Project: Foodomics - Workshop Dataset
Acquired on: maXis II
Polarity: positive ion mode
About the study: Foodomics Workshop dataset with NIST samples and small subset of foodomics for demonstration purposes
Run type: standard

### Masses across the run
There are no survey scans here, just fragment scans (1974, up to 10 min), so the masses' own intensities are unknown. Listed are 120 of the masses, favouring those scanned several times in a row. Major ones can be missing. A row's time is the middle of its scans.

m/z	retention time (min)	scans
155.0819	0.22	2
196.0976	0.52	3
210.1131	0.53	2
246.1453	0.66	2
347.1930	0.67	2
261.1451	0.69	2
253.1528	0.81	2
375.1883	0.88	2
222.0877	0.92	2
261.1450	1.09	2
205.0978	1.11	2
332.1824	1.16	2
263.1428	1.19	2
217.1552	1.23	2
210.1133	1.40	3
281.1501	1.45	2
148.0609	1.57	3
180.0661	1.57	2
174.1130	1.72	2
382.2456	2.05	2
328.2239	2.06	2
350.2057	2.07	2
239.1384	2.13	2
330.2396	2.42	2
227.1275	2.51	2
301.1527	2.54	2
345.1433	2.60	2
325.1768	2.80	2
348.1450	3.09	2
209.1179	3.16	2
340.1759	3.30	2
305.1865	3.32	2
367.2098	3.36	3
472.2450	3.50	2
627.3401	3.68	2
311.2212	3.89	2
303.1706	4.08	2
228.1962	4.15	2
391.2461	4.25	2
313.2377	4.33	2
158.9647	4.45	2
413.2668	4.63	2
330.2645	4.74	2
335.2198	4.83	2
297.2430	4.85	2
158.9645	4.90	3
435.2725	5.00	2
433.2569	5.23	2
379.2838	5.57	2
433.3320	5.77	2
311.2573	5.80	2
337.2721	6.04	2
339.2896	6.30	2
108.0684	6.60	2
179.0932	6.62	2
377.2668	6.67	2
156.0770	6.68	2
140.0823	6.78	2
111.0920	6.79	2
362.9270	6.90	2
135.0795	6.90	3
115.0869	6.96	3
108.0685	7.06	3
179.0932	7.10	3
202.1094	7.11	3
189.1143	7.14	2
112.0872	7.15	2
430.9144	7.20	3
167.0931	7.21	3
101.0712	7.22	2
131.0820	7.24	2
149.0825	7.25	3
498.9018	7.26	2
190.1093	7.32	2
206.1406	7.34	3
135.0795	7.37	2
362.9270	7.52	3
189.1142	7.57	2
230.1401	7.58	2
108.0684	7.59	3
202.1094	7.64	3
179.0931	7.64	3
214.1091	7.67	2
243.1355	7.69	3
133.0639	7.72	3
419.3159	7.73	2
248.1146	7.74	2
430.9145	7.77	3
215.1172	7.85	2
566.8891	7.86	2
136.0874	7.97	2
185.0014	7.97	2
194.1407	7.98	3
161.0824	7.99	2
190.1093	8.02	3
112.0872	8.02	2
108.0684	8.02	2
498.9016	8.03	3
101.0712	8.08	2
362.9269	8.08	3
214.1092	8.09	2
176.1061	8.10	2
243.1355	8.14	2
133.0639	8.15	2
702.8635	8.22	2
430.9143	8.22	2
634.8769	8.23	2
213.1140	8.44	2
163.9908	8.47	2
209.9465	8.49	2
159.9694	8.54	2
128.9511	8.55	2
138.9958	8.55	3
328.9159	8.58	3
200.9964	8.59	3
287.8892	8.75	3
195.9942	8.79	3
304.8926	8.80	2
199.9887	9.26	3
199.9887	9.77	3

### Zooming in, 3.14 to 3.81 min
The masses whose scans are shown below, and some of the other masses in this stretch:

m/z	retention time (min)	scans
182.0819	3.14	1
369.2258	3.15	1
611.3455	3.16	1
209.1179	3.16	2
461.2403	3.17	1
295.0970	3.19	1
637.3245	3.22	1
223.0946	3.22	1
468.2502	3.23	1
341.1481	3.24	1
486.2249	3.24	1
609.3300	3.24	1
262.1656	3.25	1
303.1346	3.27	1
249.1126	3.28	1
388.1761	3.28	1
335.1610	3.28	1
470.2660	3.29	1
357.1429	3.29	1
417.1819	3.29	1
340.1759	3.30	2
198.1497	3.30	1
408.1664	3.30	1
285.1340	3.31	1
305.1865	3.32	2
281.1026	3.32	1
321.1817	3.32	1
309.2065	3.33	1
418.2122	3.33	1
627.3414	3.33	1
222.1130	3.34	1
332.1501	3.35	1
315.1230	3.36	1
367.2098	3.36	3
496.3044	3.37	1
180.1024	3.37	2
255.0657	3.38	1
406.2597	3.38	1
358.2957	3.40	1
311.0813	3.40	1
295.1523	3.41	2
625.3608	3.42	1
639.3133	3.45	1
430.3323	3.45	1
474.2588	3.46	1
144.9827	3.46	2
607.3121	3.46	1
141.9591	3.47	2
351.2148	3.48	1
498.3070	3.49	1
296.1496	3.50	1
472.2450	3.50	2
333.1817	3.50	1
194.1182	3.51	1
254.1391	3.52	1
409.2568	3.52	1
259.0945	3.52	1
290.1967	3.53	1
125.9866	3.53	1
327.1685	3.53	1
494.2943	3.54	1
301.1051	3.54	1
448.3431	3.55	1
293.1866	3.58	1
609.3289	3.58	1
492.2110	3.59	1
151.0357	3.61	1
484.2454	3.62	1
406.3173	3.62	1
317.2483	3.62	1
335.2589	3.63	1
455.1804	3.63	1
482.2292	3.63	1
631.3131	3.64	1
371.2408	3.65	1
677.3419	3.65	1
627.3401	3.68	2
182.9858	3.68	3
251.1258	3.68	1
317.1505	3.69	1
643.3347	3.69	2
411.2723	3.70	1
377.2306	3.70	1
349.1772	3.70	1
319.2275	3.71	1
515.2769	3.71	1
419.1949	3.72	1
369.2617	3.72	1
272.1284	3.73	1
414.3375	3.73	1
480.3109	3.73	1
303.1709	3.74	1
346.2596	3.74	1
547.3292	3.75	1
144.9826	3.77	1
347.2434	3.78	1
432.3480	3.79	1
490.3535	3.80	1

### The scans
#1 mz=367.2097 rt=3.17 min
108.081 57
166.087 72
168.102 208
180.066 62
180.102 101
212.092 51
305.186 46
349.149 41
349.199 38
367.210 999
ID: Best ion formula, uncertain: C18H32NaO6+. This spectrum alone may not be enough to confirm it.

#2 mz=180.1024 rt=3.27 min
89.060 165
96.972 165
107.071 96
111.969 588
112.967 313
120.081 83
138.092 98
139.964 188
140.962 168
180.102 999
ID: Ion C10H14NO2+, likely [M+H]+ of C10H13NO2; structure open. Some main peaks are unassigned, so the spectrum may be mixed.

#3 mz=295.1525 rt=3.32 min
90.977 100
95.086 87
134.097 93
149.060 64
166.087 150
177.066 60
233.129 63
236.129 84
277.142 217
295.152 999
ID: Losses from the precursor: H2O to 277.142. Small ions: 134.097 C9H12N+, 95.086 C7H11+.

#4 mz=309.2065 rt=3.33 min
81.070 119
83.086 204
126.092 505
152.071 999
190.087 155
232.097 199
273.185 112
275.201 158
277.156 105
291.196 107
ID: Composition C18H29O4+; not identified further. Some main peaks are unassigned, so the spectrum may be mixed.

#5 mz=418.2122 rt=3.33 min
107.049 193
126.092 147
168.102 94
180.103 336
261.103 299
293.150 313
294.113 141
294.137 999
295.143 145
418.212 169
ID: Small ions: 126.092 C7H12NO+, 107.049 C7H7O+.

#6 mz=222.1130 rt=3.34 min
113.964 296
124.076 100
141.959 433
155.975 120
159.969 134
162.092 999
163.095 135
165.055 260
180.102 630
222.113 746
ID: Composition C12H16NO3+; not identified further.
Peak formulas, by exact mass: m/z 124.076 C7H10NO+ (C5H6O2 lost); m/z 162.092 C10H12NO+ (C2H4O2 lost); m/z 165.055 C9H9O3+ (C3H7N lost); m/z 180.102 C10H14NO2+ (C2H2O lost); m/z 222.113 C12H16NO3+ precursor

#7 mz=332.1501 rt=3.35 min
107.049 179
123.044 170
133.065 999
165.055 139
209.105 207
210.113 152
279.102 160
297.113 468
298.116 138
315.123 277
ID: Composition C18H22NO5+; not identified further.
Peak formulas, by exact mass: m/z 107.049 C7H7O+; m/z 123.044 C7H7O2+; m/z 133.065 C9H9O+ (C9H13NO4 lost); m/z 165.055 C9H9O3+ (C9H13NO2 lost); m/z 209.105 C11H15NO3+•; m/z 210.113 C11H16NO3+ (C7H6O2 lost); m/z 279.102 C18H15O3+ (2 H2O + NH3 lost); m/z 297.113 C18H17O4+ (H2O + NH3 lost); m/z 315.123 C18H19O5+ (NH3 lost)

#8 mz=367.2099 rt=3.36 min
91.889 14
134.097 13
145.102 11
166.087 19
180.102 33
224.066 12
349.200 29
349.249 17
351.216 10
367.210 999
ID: Losses from the precursor: H2O to 349.200. Small ions: 145.102 C11H13+, 134.097 C9H12N+.

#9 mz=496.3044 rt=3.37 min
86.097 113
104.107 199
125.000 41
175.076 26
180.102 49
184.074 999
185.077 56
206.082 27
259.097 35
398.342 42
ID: Lipid PC 15:0 (C23H46NO8P, [M+H]+); chains and positions are not fixed.
Peak formulas, by exact mass: m/z 86.097 C5H12N+; m/z 104.107 C5H14NO+; m/z 125.000 C2H6O4P+; m/z 180.102 C10H14NO2+; m/z 184.074 C5H15NO4P+

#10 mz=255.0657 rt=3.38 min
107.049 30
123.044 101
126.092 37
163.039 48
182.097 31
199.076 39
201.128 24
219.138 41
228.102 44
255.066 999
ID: [M+H]+ of C15H10O4; a weak lead is Hispidol, O=C1C(=Cc2ccc(O)cc2)Oc2cc(O)ccc21 or something close to it.

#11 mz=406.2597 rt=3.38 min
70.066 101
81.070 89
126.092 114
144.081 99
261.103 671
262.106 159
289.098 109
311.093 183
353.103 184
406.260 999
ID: Small ions: 144.081 C10H10N+, 126.092 C7H12NO+, 81.070 C6H9+, 70.066 C4H8N+.

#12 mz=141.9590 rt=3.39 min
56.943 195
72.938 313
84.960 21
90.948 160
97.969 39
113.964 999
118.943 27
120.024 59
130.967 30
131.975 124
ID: Likely inorganic or metal-containing ion.

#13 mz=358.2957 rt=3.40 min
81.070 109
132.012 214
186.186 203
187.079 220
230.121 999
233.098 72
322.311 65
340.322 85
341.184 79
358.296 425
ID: Small ions: 81.070 C6H9+.

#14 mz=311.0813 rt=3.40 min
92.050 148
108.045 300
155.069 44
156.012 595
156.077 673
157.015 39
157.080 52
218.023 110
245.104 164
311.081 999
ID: Putatively Sulfadimethoxine (C12H14N4O4S, [M+H]+): COc1cc(NS(=O)(=O)c2ccc(N)cc2)nc(OC)n1 Alternative with the same formula: Sulfadoxine (COc1ncnc(NS(=O)(=O)c2ccc(N)cc2)c1OC).
Peak formulas, by exact mass: m/z 92.050 C6H6N+; m/z 108.045 C6H6NO+; m/z 156.012 C6H6NO2S+ (C6H9N3O2 lost); m/z 156.077 C6H10N3O2+ (C6H5NO2S lost); m/z 218.023 C6H8N3O4S+ (C6H7N lost); m/z 245.104 C12H13N4O2+ (H2O2S lost); m/z 311.081 C12H15N4O4S+ precursor

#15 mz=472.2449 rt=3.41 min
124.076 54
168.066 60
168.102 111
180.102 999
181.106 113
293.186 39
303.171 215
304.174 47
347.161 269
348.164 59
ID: Best ion formula, uncertain: C25H34N3O6+. This scan alone may not settle the call.
Peak formulas, by exact mass: m/z 124.076 C7H10NO+; m/z 168.066 C8H10NO3+; m/z 168.102 C9H14NO2+; m/z 180.102 C10H14NO2+; m/z 303.171 C17H23N2O3+ (C8H11NO3 lost); m/z 347.161 C18H23N2O5+ (C7H11NO lost)

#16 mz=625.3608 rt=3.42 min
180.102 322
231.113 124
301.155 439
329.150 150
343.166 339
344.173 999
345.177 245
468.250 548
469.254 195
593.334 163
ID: Ion C34H49N4O7+, likely [M+H]+ of C34H48N4O7; structure open.
Peak formulas, by exact mass: m/z 180.102 C10H14NO2+; m/z 231.113 C13H15N2O2+; m/z 301.155 C17H21N2O3+; m/z 329.150 C18H21N2O4+; m/z 343.166 C19H23N2O4+; m/z 344.173 C19H24N2O4+•; m/z 468.250 C26H34N3O5+ (C8H15NO2 lost); m/z 593.334 C33H45N4O6+ (CH4O lost)

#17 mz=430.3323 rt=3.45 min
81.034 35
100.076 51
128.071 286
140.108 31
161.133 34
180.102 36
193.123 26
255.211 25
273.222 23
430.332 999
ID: Ion C27H44NO3+, likely [M+H]+ of C27H43NO3; structure open.
Peak formulas, by exact mass: m/z 81.034 C5H5O+; m/z 100.076 C5H10NO+; m/z 128.071 C6H10NO2+; m/z 140.108 C8H14NO+; m/z 161.133 C12H17+; m/z 180.102 C10H14NO2+; m/z 193.123 C12H17O2+; m/z 255.211 C19H27+ (C8H17NO3 lost); m/z 273.222 C19H29O+ (C8H15NO2 lost); m/z 430.332 C27H44NO3+ precursor

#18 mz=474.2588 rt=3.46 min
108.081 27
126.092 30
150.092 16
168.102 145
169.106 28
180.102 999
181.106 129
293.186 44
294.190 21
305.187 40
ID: Formula candidates: C23H37N3NaO6+ 0.09.

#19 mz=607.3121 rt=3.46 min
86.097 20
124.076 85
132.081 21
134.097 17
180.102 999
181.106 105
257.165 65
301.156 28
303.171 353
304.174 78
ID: Best ion formula, uncertain: C33H43N4O7+. Class: Tetrapyrroles and derivatives.
Peak formulas, by exact mass: m/z 124.076 C7H10NO+; m/z 180.102 C10H14NO2+; m/z 257.165 C16H21N2O+; m/z 303.171 C17H23N2O3+

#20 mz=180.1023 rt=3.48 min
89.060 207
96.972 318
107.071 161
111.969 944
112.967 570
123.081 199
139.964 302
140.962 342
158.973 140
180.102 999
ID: Ion C10H14NO2+, likely [M+H]+ of C10H13NO2; structure open. Some main peaks are unassigned, so the spectrum may be mixed.

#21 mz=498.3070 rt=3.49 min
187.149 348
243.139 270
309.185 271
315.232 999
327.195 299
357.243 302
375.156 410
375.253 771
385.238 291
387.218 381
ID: Composition C26H44NO8+; not identified further.
Peak formulas, by exact mass: m/z 187.149 C14H19+; m/z 243.139 C16H19O2+; m/z 315.232 C21H31O2+ (C5H13NO6 lost); m/z 357.243 C23H33O3+; m/z 375.253 C23H35O4+ (C3H9NO4 lost); m/z 385.238 C24H33O4+; m/z 387.218 C23H31O5+

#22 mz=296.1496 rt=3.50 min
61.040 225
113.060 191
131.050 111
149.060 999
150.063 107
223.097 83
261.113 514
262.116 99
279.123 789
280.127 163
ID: Formula candidates: C15H22NO5+ 0.88. The first would be C15H18O5 as [M+NH4]+. If C15H22NO5+: peaks explained: 279.123 C15H19O5+, 261.113 C15H17O4+, 223.097 C12H15O4+, 149.060 C9H9O2+, 131.050 C9H7O+, 113.060 C6H9O2+. Losses from the precursor: NH3 to 279.123, H2O + NH3 to 261.113.

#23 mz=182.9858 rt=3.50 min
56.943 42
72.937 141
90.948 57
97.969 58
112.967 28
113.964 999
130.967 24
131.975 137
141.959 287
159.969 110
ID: Likely inorganic or metal-containing ion.

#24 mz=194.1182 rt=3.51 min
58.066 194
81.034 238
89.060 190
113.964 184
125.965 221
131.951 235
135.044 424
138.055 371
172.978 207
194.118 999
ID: Composition C11H16NO2+; not identified further.
Peak formulas, by exact mass: m/z 58.066 C3H8N+ (C8H8O2 lost); m/z 81.034 C5H5O+ (C6H11NO lost); m/z 135.044 C8H7O2+ (C3H9N lost); m/z 138.055 C7H8NO2+ (C4H8 lost); m/z 194.118 C11H16NO2+ precursor

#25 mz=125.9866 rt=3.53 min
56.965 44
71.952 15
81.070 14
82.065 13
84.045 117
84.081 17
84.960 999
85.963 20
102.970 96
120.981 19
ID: Probably not a sample metabolite as such: calcium adduct ion, CaC3H4NO2+.

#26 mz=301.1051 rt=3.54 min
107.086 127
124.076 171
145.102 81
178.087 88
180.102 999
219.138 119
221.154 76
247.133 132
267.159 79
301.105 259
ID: Composition C15H18NaO5+; not identified further. Another ion of the same compound would help confirm this. Some main peaks are unassigned, so the spectrum may be mixed.

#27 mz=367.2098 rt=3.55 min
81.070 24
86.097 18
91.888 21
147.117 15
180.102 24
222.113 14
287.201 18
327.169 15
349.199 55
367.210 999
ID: Losses from the precursor: H2O to 349.199. Small ions: 147.117 C11H15+, 86.097 C5H12N+, 81.070 C6H9+.

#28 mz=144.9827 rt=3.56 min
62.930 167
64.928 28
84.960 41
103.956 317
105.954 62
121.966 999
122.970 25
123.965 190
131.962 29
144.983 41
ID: Likely inorganic or metal-containing ion.

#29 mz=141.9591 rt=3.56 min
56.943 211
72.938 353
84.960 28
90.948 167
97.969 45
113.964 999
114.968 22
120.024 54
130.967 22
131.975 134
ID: Likely inorganic or metal-containing ion.

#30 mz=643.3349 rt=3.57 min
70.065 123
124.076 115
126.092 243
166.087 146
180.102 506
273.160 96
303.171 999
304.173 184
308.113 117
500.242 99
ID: Small ions: 126.092 C7H12NO+, 124.076 C7H10NO+, 70.065 C4H8N+.

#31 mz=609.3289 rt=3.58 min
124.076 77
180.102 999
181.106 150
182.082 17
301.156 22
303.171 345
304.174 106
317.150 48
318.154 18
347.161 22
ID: Best ion formula, uncertain: C33H45N4O7+. Class: Tetrapyrroles and derivatives.
Peak formulas, by exact mass: m/z 124.076 C7H10NO+; m/z 180.102 C10H14NO2+; m/z 303.171 C17H23N2O3+; m/z 317.150 C17H21N2O4+

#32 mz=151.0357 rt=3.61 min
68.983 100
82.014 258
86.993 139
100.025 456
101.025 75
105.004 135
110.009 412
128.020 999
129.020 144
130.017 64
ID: Probably not a sample metabolite as such: magnesium adduct ion, MgC5H7N2O2+.

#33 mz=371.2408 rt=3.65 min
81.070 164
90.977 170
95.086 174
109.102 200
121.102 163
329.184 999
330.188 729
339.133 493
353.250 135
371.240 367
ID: Small ions: 121.102 C9H13+, 109.102 C8H13+, 95.086 C7H11+, 81.070 C6H9+.

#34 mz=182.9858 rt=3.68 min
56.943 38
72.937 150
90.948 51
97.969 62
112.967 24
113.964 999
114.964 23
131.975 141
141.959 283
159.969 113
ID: Likely inorganic or metal-containing ion.

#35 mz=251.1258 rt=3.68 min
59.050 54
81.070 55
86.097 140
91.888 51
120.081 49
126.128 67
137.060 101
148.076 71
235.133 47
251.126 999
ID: Small ions: 120.081 C8H10N+, 86.097 C5H12N+, 81.070 C6H9+, 59.050 C3H7O+.

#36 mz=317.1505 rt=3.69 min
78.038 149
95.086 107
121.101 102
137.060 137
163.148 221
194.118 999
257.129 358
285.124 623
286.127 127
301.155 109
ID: Ion C17H21N2O4+, likely [M+H]+ of C17H20N2O4; structure open.
Peak formulas, by exact mass: m/z 95.086 C7H11+; m/z 121.101 C9H13+ (C8H8N2O4 lost); m/z 137.060 C8H9O2+ (C9H12N2O2 lost); m/z 194.118 C11H16NO2+ (C6H5NO2 lost); m/z 257.129 C15H17N2O2+ (C2H4O2 lost); m/z 285.124 C16H17N2O3+ (CH4O lost)

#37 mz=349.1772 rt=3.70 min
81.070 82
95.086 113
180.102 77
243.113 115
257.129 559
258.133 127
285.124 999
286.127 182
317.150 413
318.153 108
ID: Ion C18H25N2O5+, likely [M+H]+ of C18H24N2O5; structure open.
Peak formulas, by exact mass: m/z 81.070 C6H9+; m/z 95.086 C7H11+; m/z 180.102 C10H14NO2+ (C8H11NO3 lost); m/z 243.113 C14H15N2O2+ (C4H10O3 lost); m/z 257.129 C15H17N2O2+ (C3H8O3 lost); m/z 285.124 C16H17N2O3+; m/z 317.150 C17H21N2O4+ (CH4O lost)

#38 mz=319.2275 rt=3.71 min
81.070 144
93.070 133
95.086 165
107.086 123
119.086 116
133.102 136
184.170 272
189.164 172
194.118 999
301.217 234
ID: Composition C20H31O3+; not identified further. Some main peaks are unassigned, so the spectrum may be mixed.

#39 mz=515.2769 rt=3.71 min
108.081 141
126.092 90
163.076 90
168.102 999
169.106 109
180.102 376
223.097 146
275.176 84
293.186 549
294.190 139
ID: Formula candidates: C28H39N2O7+ 0.13. Small ions: 126.092 C7H12NO+, 108.081 C7H10N+.

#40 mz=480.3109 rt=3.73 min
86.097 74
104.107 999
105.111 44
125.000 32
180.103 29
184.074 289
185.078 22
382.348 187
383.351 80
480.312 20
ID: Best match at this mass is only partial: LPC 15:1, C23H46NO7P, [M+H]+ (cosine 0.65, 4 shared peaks). Small ions: 104.107 C5H14NO+, 86.097 C5H12N+.

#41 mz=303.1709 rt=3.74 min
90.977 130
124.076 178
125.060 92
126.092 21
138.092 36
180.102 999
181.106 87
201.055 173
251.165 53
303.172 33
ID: Best ion formula, uncertain: C17H23N2O3+.
Peak formulas, by exact mass: m/z 124.076 C7H10NO+ (C10H13NO2 lost); m/z 125.060 C7H9O2+ (C10H14N2O lost); m/z 180.102 C10H14NO2+ (C7H9NO lost); m/z 201.055 C12H9O3+ (C5H14N2 lost); m/z 303.172 C17H23N2O3+ precursor

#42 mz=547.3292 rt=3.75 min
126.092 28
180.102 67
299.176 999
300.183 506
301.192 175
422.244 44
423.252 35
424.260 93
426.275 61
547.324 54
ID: Ion C32H43N4O4+, likely [M+H]+ of C32H42N4O4; structure open.
Peak formulas, by exact mass: m/z 180.102 C10H14NO2+; m/z 299.176 C18H23N2O2+; m/z 300.183 C18H24N2O2+•; m/z 301.192 C18H25N2O2+; m/z 422.244 C25H32N3O3+ (C7H11NO lost); m/z 424.260 C25H34N3O3+ (C7H9NO lost); m/z 426.275 C25H36N3O3+ (C7H7NO lost); m/z 547.324 C32H43N4O4+ precursor

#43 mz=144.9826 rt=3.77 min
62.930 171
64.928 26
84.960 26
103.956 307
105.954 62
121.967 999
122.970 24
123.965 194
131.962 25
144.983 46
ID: Likely inorganic or metal-containing ion.

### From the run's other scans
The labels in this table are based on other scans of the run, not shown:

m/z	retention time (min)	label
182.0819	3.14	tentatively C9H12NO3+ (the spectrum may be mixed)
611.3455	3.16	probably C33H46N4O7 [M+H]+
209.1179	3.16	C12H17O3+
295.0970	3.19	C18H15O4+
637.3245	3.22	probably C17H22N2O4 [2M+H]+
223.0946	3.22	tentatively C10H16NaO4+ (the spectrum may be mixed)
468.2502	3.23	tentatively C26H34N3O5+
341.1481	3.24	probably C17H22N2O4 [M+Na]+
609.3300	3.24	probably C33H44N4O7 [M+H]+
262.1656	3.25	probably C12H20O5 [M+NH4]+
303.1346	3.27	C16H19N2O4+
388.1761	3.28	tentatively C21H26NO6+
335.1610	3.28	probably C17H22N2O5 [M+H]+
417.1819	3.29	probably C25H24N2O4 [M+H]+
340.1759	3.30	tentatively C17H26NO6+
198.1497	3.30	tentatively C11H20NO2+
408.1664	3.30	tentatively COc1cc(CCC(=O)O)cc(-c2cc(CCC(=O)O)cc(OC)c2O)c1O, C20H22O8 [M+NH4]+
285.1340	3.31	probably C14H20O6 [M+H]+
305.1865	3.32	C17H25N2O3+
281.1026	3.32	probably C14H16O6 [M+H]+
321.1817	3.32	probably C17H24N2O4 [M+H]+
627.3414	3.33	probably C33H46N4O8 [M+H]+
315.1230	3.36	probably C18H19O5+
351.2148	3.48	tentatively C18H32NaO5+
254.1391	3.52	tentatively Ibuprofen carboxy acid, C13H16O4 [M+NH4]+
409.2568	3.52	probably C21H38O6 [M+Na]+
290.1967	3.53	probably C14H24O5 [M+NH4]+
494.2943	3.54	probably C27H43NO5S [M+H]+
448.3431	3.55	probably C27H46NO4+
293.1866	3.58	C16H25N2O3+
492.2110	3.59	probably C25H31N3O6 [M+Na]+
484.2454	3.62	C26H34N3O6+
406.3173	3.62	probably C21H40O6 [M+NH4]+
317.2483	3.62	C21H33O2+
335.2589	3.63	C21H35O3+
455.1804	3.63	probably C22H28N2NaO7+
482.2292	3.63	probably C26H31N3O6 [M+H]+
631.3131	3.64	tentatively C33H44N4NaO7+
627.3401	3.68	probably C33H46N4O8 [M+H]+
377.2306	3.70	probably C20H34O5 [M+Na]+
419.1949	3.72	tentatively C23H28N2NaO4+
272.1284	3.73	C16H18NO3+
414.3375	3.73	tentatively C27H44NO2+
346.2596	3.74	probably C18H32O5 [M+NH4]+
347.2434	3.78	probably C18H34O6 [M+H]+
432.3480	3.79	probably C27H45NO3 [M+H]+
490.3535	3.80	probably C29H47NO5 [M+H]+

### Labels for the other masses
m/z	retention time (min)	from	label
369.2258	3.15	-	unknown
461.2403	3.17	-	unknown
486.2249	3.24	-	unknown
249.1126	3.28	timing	probably [M+H-2H2O]+ of the molecule that gives 285.1340 (C14H20O6)
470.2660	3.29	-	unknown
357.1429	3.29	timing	probably [M+Na]+ of the molecule that gives 335.1610 (C17H22N2O5)
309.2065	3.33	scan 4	probably C18H29O4+ (the spectrum may be mixed)
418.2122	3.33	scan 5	unknown
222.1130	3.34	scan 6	C12H16NO3+
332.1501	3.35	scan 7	C18H22NO5+
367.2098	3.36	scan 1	tentatively C18H32NaO6+
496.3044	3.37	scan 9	PC 15:0, C23H46NO8P [M+H]+
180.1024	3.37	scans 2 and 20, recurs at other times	probably C10H13NO2 [M+H]+ (the spectrum may be mixed) (perhaps background, or a peak's tail)
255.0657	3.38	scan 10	tentatively Hispidol or an isomer, C15H10O4 [M+H]+
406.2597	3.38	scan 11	unknown
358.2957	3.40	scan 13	unknown
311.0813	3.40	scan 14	putatively Sulfadimethoxine or an isomer, C12H14N4O4S [M+H]+, often an added standard
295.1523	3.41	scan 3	unknown
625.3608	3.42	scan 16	probably C34H48N4O7 [M+H]+
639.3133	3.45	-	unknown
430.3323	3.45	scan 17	probably C27H43NO3 [M+H]+
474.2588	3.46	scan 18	unknown
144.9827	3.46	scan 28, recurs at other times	probably an inorganic or metal-containing ion (perhaps background, or a peak's tail)
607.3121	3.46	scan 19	tentatively C33H43N4O7+
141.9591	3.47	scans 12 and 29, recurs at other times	probably an inorganic or metal-containing ion (perhaps background, or a peak's tail)
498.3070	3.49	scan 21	C26H44NO8+
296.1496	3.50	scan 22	unknown
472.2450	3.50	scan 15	tentatively C25H34N3O6+
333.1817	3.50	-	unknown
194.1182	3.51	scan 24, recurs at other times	C11H16NO2+ (perhaps background, or a peak's tail)
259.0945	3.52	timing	probably [M+Na]+ of the molecule that gives 254.1391 (tentatively Ibuprofen carboxy acid)
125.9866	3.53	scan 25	probably a calcium adduct ion
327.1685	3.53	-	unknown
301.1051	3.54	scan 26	probably C15H18NaO5+ (the spectrum may be mixed)
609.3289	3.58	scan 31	tentatively C33H45N4O7+
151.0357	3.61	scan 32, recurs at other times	probably a magnesium adduct ion (perhaps background, or a peak's tail)
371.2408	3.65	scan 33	unknown
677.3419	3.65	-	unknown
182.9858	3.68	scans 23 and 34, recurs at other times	probably an inorganic or metal-containing ion (perhaps background, or a peak's tail)
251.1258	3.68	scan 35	unknown
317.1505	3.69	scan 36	probably C17H20N2O4 [M+H]+
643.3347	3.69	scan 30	unknown
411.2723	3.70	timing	probably [M+Na]+ of the molecule that gives 406.3173 (C21H40O6)
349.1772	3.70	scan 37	probably C18H24N2O5 [M+H]+
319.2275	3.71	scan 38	probably C20H31O3+ (the spectrum may be mixed)
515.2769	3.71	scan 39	unknown
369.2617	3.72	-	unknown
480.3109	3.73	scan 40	unknown
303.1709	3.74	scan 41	tentatively C17H23N2O3+
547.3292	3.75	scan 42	probably C32H42N4O4 [M+H]+
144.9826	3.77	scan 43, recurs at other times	probably an inorganic or metal-containing ion (perhaps background, or a peak's tail)

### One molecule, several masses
- At 3.28 min, 2 masses probably come from one molecule, C17H22N2O5: 335.1610 [M+H]+ and 357.1429 [M+Na]+.
- At 3.31 min, 2 masses probably come from one molecule, C14H20O6: 285.1340 [M+H]+ and 249.1126 [M+H-2H2O]+.
- At 3.52 min, 2 masses probably come from one molecule, tentatively Ibuprofen carboxy acid (C13H16O4): 254.1391 [M+NH4]+ and 259.0945 [M+Na]+.
- At 3.62 min, 2 masses probably come from one molecule, C21H40O6: 406.3173 [M+NH4]+ and 411.2723 [M+Na]+.